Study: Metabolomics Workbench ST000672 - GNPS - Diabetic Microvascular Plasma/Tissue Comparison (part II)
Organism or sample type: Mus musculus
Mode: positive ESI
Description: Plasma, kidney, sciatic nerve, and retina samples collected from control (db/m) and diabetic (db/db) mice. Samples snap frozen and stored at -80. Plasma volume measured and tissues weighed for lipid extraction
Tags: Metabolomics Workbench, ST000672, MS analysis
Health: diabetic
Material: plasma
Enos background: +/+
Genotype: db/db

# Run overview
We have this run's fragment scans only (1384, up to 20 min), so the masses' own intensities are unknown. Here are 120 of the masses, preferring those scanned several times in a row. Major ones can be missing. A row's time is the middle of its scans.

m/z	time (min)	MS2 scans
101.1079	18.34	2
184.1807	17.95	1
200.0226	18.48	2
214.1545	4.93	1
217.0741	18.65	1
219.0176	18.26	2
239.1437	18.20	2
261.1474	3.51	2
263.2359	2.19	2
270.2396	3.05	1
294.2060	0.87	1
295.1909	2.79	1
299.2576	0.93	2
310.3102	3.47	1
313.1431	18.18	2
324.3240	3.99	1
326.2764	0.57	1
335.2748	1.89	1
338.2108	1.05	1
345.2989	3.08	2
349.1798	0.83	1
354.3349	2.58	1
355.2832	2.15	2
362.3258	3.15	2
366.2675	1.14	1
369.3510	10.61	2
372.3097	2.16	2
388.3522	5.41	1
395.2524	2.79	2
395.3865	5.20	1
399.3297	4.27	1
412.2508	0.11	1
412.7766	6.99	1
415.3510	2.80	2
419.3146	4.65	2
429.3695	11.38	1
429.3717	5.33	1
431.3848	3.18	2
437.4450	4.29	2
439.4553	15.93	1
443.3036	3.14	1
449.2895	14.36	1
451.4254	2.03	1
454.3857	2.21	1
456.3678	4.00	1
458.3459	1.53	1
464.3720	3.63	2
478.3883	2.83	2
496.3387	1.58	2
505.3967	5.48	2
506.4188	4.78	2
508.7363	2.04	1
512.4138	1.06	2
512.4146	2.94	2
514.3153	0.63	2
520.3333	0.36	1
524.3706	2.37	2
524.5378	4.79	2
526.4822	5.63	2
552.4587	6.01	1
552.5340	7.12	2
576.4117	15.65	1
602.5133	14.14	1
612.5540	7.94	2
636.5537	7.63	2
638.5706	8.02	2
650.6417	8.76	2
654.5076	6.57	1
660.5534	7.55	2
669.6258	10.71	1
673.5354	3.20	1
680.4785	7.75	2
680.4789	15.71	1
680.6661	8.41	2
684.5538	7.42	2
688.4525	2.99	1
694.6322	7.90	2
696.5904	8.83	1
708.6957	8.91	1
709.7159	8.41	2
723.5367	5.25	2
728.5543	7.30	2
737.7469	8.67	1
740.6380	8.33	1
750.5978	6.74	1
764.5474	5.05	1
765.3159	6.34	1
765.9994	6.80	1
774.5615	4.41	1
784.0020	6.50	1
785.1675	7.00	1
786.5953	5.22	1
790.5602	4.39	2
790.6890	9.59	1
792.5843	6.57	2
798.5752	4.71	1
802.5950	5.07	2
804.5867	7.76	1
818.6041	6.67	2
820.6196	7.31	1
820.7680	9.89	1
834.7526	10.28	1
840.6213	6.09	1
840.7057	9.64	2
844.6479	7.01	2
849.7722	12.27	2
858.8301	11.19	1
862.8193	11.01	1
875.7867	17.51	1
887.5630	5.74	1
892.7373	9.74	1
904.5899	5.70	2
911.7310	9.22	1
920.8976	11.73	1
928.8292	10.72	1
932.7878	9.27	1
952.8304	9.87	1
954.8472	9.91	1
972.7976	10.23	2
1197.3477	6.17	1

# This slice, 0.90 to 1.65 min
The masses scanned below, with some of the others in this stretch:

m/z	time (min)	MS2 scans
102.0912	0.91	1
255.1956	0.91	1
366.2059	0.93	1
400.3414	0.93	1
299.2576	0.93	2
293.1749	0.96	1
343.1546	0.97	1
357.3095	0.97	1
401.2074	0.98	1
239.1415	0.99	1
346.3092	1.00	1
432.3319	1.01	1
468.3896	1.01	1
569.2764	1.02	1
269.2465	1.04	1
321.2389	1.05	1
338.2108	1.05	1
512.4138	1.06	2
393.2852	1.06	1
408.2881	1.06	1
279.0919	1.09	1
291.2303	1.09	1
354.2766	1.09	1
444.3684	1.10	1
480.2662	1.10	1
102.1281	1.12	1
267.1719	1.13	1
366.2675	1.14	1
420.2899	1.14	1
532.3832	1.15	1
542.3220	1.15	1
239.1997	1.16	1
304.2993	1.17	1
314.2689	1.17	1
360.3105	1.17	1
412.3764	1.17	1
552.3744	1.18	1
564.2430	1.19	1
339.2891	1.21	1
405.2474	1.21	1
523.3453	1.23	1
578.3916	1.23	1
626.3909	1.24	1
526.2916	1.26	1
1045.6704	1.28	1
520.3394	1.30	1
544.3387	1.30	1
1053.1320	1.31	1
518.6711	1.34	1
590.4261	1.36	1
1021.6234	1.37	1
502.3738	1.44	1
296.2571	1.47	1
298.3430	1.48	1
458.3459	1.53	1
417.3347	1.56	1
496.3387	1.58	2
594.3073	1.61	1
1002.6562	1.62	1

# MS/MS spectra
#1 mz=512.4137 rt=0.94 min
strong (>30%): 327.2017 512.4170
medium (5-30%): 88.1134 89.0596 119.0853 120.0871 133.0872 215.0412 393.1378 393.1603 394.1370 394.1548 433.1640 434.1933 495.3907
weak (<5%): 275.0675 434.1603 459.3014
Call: Tentative composition C26H58NO8+. A better scan would help confirm this.

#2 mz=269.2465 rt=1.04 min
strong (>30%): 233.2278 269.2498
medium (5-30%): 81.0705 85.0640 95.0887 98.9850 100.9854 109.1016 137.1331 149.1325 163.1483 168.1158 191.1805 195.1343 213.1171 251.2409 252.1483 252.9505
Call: Ion formula C17H33O2+; adduct and structure open.

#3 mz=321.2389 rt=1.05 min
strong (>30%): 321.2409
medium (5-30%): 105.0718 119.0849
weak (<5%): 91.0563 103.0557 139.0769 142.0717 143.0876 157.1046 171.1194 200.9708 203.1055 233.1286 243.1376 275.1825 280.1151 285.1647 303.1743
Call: Ion formula C18H34NaO3+; adduct and structure open. Another ion of the same compound would help confirm this.

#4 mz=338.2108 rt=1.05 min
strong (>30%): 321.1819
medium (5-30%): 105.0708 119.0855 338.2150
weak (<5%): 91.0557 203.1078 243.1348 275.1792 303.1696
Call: Small ions: 119.0855 C9H11+, 105.0708 C8H9+. No formula scored well. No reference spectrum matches.

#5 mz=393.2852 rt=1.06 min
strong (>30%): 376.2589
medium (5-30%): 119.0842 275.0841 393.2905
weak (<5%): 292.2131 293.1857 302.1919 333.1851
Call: Tentatively CC(C)(C)C(=O)Nc1cc(NC(=O)C(C)(C)C)cc(NC(=O)C(C)(C)C)c1 (C21H33N3O3, [M+NH4]+). Confidence 0.60. Class: Benzene and substituted derivatives. A better scan would help confirm this.
Peak formulas, by exact mass: m/z 376.2589 C21H34N3O3+ (loss of NH3); m/z 393.2905 C21H37N4O3+ (precursor)
Structure candidates for C21H33N3O3 [M+NH4]+, most likely first: CC(C)(C)C(=O)Nc1cc(NC(=O)C(C)(C)C)cc(NC(=O)C(C)(C)C)c1 60%; N-[3,5-bis(2-methylbutanoylamino)phenyl]-2-methylbutanamide, CCC(C)C(=O)Nc1cc(NC(=O)C(C)CC)cc(NC(=O)C(C)CC)c1 4%; not listed 36%

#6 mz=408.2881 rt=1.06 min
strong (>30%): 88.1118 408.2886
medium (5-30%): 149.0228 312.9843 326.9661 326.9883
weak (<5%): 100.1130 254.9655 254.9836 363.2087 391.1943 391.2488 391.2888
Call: Small ions: 88.1118 C5H14N+. Candidate ion formulas, none certain: C27H38NO2+ 0.43. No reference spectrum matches.

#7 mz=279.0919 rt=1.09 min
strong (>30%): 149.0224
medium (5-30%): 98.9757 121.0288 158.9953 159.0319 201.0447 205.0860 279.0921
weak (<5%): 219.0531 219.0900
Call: Tentative composition C18H16OP+. This spectrum alone may not be enough to confirm it. Some main peaks are unassigned, so the spectrum may be mixed.

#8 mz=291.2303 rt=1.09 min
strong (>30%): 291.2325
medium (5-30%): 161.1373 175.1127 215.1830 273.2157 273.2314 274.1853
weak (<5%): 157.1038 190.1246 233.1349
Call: Tentative composition C19H31O2+. A better scan would help confirm this.

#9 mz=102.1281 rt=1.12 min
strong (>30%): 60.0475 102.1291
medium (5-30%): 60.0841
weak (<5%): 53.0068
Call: Tentative composition C6H16N+.

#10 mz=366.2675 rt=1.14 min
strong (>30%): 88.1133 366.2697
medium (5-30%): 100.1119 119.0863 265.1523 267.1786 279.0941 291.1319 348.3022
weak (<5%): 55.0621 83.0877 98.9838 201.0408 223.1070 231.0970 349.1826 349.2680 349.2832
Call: Small ions: 119.0863 C9H11+, 100.1119 C6H14N+, 88.1133 C5H14N+. No formula scored well. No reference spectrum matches.

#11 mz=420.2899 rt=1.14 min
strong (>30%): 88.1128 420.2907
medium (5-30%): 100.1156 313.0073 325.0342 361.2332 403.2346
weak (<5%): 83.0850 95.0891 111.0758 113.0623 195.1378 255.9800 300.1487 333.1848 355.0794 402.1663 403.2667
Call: Neutral losses: NH3 to 403.2667. Small ions: 88.1128 C5H14N+, 83.0850 C6H11+. No formula scored well. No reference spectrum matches.

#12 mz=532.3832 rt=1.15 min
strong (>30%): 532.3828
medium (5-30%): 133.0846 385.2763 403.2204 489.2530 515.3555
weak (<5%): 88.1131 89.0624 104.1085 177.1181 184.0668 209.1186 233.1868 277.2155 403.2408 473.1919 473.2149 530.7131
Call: Ion formula C28H54NO8+; adduct and structure open. A better scan would help confirm this.

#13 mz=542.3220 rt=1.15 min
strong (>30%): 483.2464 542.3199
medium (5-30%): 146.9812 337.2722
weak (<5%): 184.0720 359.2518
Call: C26H50NNaO7P+; most likely C26H50NO7P as [M+Na]+. No structure assigned. Confidence 0.96. Class: Glycerophospholipids.
Peak formulas, by exact mass: m/z 146.9812 C2H5NaO4P+; m/z 483.2464 C23H41NaO7P+ (loss of C3H9N); m/z 542.3199 C26H50NNaO7P+ (precursor)

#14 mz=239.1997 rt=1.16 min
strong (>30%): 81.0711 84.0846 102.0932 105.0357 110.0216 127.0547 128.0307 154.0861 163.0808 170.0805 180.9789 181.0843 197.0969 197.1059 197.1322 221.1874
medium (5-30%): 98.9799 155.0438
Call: Tentative composition C15H27O2+.

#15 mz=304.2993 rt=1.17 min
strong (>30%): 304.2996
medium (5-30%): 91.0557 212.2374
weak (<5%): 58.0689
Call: Ion formula C21H38N+; adduct and structure open. Confidence 0.97. Class: Benzene and substituted derivatives. A better scan would help confirm this.
Peak formulas, by exact mass: m/z 212.2374 C14H30N+ (loss of C7H8); m/z 304.2996 C21H38N+ (precursor)

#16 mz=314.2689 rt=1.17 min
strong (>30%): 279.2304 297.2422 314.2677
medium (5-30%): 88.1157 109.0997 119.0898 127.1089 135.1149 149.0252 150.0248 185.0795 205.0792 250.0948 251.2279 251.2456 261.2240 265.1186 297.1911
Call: C18H36NO3+; most likely C18H32O3 as [M+NH4]+. No structure assigned. A better scan would help confirm this. Confidence 0.86.
Peak formulas, by exact mass: m/z 279.2304 C18H31O2+ (loss of H2O + NH3); m/z 297.2422 C18H33O3+ (loss of NH3); m/z 314.2677 C18H36NO3+ (precursor)

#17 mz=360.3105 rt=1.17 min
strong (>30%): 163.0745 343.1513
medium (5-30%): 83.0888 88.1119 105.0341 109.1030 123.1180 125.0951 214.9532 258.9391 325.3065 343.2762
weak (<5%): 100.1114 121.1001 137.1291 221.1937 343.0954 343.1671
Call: Small ions: 123.1180 C9H15+, 88.1119 C5H14N+. No formula scored well. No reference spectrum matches.

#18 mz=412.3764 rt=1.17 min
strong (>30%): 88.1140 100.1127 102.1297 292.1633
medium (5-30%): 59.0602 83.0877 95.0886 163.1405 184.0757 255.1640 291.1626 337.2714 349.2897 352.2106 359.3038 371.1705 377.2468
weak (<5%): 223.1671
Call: Tentative composition C25H50NO3+.

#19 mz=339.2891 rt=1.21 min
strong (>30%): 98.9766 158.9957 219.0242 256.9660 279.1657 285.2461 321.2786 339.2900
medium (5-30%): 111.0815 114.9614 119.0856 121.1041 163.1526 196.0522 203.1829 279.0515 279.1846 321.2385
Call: Tentative composition C21H39O3+.

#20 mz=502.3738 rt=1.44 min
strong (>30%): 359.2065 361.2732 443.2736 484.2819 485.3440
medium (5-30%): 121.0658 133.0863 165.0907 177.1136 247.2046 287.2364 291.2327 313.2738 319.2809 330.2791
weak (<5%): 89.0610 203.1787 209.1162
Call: Tentatively CCCCCCCCCc1ccc(OCCOCCOCCOCCOCCOCCO)cc1 or a related isomer (C27H48O7, [M+NH4]+).

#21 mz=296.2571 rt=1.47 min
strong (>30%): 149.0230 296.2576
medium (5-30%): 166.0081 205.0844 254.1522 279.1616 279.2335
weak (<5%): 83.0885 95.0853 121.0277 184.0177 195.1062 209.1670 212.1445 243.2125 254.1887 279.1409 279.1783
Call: Tentative composition C18H34NO2+.

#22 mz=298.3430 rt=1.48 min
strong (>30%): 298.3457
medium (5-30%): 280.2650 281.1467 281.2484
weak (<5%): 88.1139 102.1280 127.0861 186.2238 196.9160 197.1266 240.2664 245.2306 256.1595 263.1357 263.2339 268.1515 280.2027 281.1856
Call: No formula scored well. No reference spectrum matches.

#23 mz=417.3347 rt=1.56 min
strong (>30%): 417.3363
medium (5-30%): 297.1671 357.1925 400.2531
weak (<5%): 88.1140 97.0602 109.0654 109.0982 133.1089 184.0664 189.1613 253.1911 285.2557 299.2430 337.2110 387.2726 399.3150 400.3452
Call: Tentative composition C27H45O3+. A better scan would help confirm this.

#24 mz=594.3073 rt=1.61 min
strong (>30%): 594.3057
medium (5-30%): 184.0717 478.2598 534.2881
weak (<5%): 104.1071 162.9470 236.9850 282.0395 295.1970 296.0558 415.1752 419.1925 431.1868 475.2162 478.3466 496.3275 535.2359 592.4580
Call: Neutral losses: C2H4O2 to 534.2881. Small ions: 104.1071 C5H14NO+. Possible markers: 104.1071 (choline). No formula scored well. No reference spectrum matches.

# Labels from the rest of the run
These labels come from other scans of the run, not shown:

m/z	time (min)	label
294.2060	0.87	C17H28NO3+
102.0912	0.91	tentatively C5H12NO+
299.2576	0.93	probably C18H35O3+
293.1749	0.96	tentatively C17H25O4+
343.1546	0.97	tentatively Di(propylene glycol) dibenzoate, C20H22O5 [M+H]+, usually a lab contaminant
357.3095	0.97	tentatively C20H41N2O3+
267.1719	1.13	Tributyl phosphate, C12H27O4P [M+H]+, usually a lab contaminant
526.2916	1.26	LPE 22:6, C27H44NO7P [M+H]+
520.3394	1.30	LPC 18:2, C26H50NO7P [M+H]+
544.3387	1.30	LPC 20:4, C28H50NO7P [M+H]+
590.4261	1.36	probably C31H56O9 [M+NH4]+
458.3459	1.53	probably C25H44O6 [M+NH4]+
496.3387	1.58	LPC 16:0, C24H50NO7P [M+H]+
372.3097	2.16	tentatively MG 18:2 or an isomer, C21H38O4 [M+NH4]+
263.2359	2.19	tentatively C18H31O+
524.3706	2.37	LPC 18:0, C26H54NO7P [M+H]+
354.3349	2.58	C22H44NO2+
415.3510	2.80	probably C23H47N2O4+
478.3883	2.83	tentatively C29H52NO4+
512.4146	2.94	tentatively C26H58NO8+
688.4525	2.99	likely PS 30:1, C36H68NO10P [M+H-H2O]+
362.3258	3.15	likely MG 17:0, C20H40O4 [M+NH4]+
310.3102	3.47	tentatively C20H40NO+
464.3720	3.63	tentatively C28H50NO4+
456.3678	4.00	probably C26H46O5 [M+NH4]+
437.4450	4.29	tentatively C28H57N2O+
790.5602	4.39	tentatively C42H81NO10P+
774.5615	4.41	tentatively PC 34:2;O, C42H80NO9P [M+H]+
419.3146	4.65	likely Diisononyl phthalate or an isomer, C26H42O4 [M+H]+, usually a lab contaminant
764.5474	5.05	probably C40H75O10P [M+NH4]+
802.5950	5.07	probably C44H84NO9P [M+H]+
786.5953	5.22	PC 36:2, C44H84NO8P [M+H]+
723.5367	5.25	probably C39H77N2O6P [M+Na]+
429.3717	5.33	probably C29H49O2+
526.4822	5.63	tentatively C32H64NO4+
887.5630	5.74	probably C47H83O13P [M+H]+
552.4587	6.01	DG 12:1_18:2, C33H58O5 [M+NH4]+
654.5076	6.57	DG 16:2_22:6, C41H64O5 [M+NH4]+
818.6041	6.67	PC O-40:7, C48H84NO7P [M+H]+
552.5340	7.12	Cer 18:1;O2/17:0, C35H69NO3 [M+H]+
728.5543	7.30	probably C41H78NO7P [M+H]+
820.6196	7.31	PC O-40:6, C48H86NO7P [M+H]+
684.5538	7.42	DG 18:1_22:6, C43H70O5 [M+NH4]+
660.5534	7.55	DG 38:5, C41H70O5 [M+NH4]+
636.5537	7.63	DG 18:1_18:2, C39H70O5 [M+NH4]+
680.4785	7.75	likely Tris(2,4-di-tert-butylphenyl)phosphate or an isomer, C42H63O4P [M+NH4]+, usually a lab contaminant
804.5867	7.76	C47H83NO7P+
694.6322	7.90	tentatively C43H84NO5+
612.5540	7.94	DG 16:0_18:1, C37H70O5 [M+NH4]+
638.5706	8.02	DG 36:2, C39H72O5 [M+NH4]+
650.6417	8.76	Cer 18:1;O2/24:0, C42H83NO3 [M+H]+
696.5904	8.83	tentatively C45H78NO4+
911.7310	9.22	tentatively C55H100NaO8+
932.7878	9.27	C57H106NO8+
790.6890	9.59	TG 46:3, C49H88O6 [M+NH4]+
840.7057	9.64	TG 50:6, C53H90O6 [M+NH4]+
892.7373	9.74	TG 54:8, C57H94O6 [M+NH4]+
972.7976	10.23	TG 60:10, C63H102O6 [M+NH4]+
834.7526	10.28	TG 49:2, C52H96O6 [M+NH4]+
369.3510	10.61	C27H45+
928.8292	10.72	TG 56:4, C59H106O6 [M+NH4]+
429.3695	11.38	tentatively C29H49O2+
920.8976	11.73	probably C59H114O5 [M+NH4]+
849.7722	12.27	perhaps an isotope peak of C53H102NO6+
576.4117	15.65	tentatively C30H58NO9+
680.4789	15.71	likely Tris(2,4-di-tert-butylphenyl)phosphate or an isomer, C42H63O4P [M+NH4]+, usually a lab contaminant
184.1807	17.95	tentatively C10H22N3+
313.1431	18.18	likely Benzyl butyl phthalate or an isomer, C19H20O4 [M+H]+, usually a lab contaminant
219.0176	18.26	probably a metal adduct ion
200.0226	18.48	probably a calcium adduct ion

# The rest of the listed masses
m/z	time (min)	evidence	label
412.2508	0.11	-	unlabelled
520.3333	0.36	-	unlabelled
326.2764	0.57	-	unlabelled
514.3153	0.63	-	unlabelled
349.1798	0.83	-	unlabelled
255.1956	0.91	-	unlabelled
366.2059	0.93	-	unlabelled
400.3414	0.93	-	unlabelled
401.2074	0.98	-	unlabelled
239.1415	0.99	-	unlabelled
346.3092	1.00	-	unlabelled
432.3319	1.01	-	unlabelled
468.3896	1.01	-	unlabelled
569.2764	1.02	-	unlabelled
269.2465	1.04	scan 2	probably C17H33O2+
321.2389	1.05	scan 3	probably C18H34NaO3+
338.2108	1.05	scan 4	unlabelled
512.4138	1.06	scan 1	tentatively C26H58NO8+
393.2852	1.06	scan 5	tentatively CC(C)(C)C(=O)Nc1cc(NC(=O)C(C)(C)C)cc(NC(=O)C(C)(C)C)c1, C21H33N3O3 [M+NH4]+, usually a lab contaminant
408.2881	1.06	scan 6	unlabelled
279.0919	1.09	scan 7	tentatively C18H16OP+ (the spectrum may be mixed)
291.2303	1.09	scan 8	tentatively C19H31O2+
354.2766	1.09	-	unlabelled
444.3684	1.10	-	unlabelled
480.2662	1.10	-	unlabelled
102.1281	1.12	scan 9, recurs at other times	tentatively C6H16N+ (perhaps background, or a peak's tail)
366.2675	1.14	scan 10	unlabelled
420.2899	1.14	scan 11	unlabelled
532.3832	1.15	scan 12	probably C28H54NO8+
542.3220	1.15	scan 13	probably C26H50NO7P [M+Na]+
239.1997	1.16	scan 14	tentatively C15H27O2+
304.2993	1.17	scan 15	probably C21H38N+
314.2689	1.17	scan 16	probably C18H32O3 [M+NH4]+
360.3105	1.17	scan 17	unlabelled
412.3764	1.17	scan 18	tentatively C25H50NO3+
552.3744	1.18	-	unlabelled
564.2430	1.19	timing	probably [M+K]+ of the molecule that gives 526.2916 (LPE 22:6)
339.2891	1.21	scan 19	tentatively C21H39O3+
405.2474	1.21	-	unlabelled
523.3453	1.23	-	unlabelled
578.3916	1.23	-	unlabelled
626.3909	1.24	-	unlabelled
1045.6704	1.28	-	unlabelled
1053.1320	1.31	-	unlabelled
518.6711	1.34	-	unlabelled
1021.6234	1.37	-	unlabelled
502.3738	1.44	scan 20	tentatively CCCCCCCCCc1ccc(OCCOCCOCCOCCOCCOCCO)cc1 or an isomer, C27H48O7 [M+NH4]+, usually a lab contaminant
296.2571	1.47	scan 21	tentatively C18H34NO2+
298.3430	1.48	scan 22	unlabelled
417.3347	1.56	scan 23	tentatively C27H45O3+
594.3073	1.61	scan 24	unlabelled
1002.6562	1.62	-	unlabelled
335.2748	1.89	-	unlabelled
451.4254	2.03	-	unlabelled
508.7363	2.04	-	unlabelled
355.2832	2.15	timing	probably [M+H]+ of the molecule that gives 372.3097 (tentatively MG 18:2 or an isomer)
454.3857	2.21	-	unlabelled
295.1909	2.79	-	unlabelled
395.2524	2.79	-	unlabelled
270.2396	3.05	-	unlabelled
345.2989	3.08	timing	probably [M+H]+ of the molecule that gives 362.3258 (likely MG 17:0)
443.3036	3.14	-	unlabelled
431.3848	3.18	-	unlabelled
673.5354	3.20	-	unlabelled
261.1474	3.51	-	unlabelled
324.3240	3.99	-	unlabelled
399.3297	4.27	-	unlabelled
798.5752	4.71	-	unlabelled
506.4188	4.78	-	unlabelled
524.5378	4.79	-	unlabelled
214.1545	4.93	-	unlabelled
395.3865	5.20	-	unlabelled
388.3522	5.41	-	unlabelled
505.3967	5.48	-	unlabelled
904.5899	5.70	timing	probably [M+NH4]+ of the molecule that gives 887.5630 (C47H83O13P)
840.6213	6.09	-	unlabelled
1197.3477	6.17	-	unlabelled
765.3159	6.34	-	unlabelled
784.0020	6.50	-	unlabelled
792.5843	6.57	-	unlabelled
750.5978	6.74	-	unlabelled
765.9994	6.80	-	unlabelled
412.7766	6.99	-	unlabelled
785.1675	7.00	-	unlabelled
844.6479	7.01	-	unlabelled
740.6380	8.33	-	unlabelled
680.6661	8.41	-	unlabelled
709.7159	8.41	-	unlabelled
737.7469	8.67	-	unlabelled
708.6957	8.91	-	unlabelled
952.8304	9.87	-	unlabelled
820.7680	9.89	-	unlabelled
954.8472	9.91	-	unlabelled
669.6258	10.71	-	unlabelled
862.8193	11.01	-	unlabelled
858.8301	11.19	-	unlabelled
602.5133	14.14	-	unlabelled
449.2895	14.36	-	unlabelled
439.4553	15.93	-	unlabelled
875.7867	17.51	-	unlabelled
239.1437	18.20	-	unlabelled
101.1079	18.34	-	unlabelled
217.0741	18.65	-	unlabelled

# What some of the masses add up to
- At 1.26 min, 2 masses probably come from one molecule, LPE 22:6 (C27H44NO7P): 526.2916 [M+H]+ and 564.2430 [M+K]+.
- At 2.16 min, 2 masses probably come from one molecule, tentatively MG 18:2 or an isomer (C21H38O4): 372.3097 [M+NH4]+ and 355.2832 [M+H]+.
- At 3.15 min, 2 masses probably come from one molecule, likely MG 17:0 (C20H40O4): 362.3258 [M+NH4]+ and 345.2989 [M+H]+.
- At 5.74 min, 2 masses probably come from one molecule, C47H83O13P: 887.5630 [M+H]+ and 904.5899 [M+NH4]+.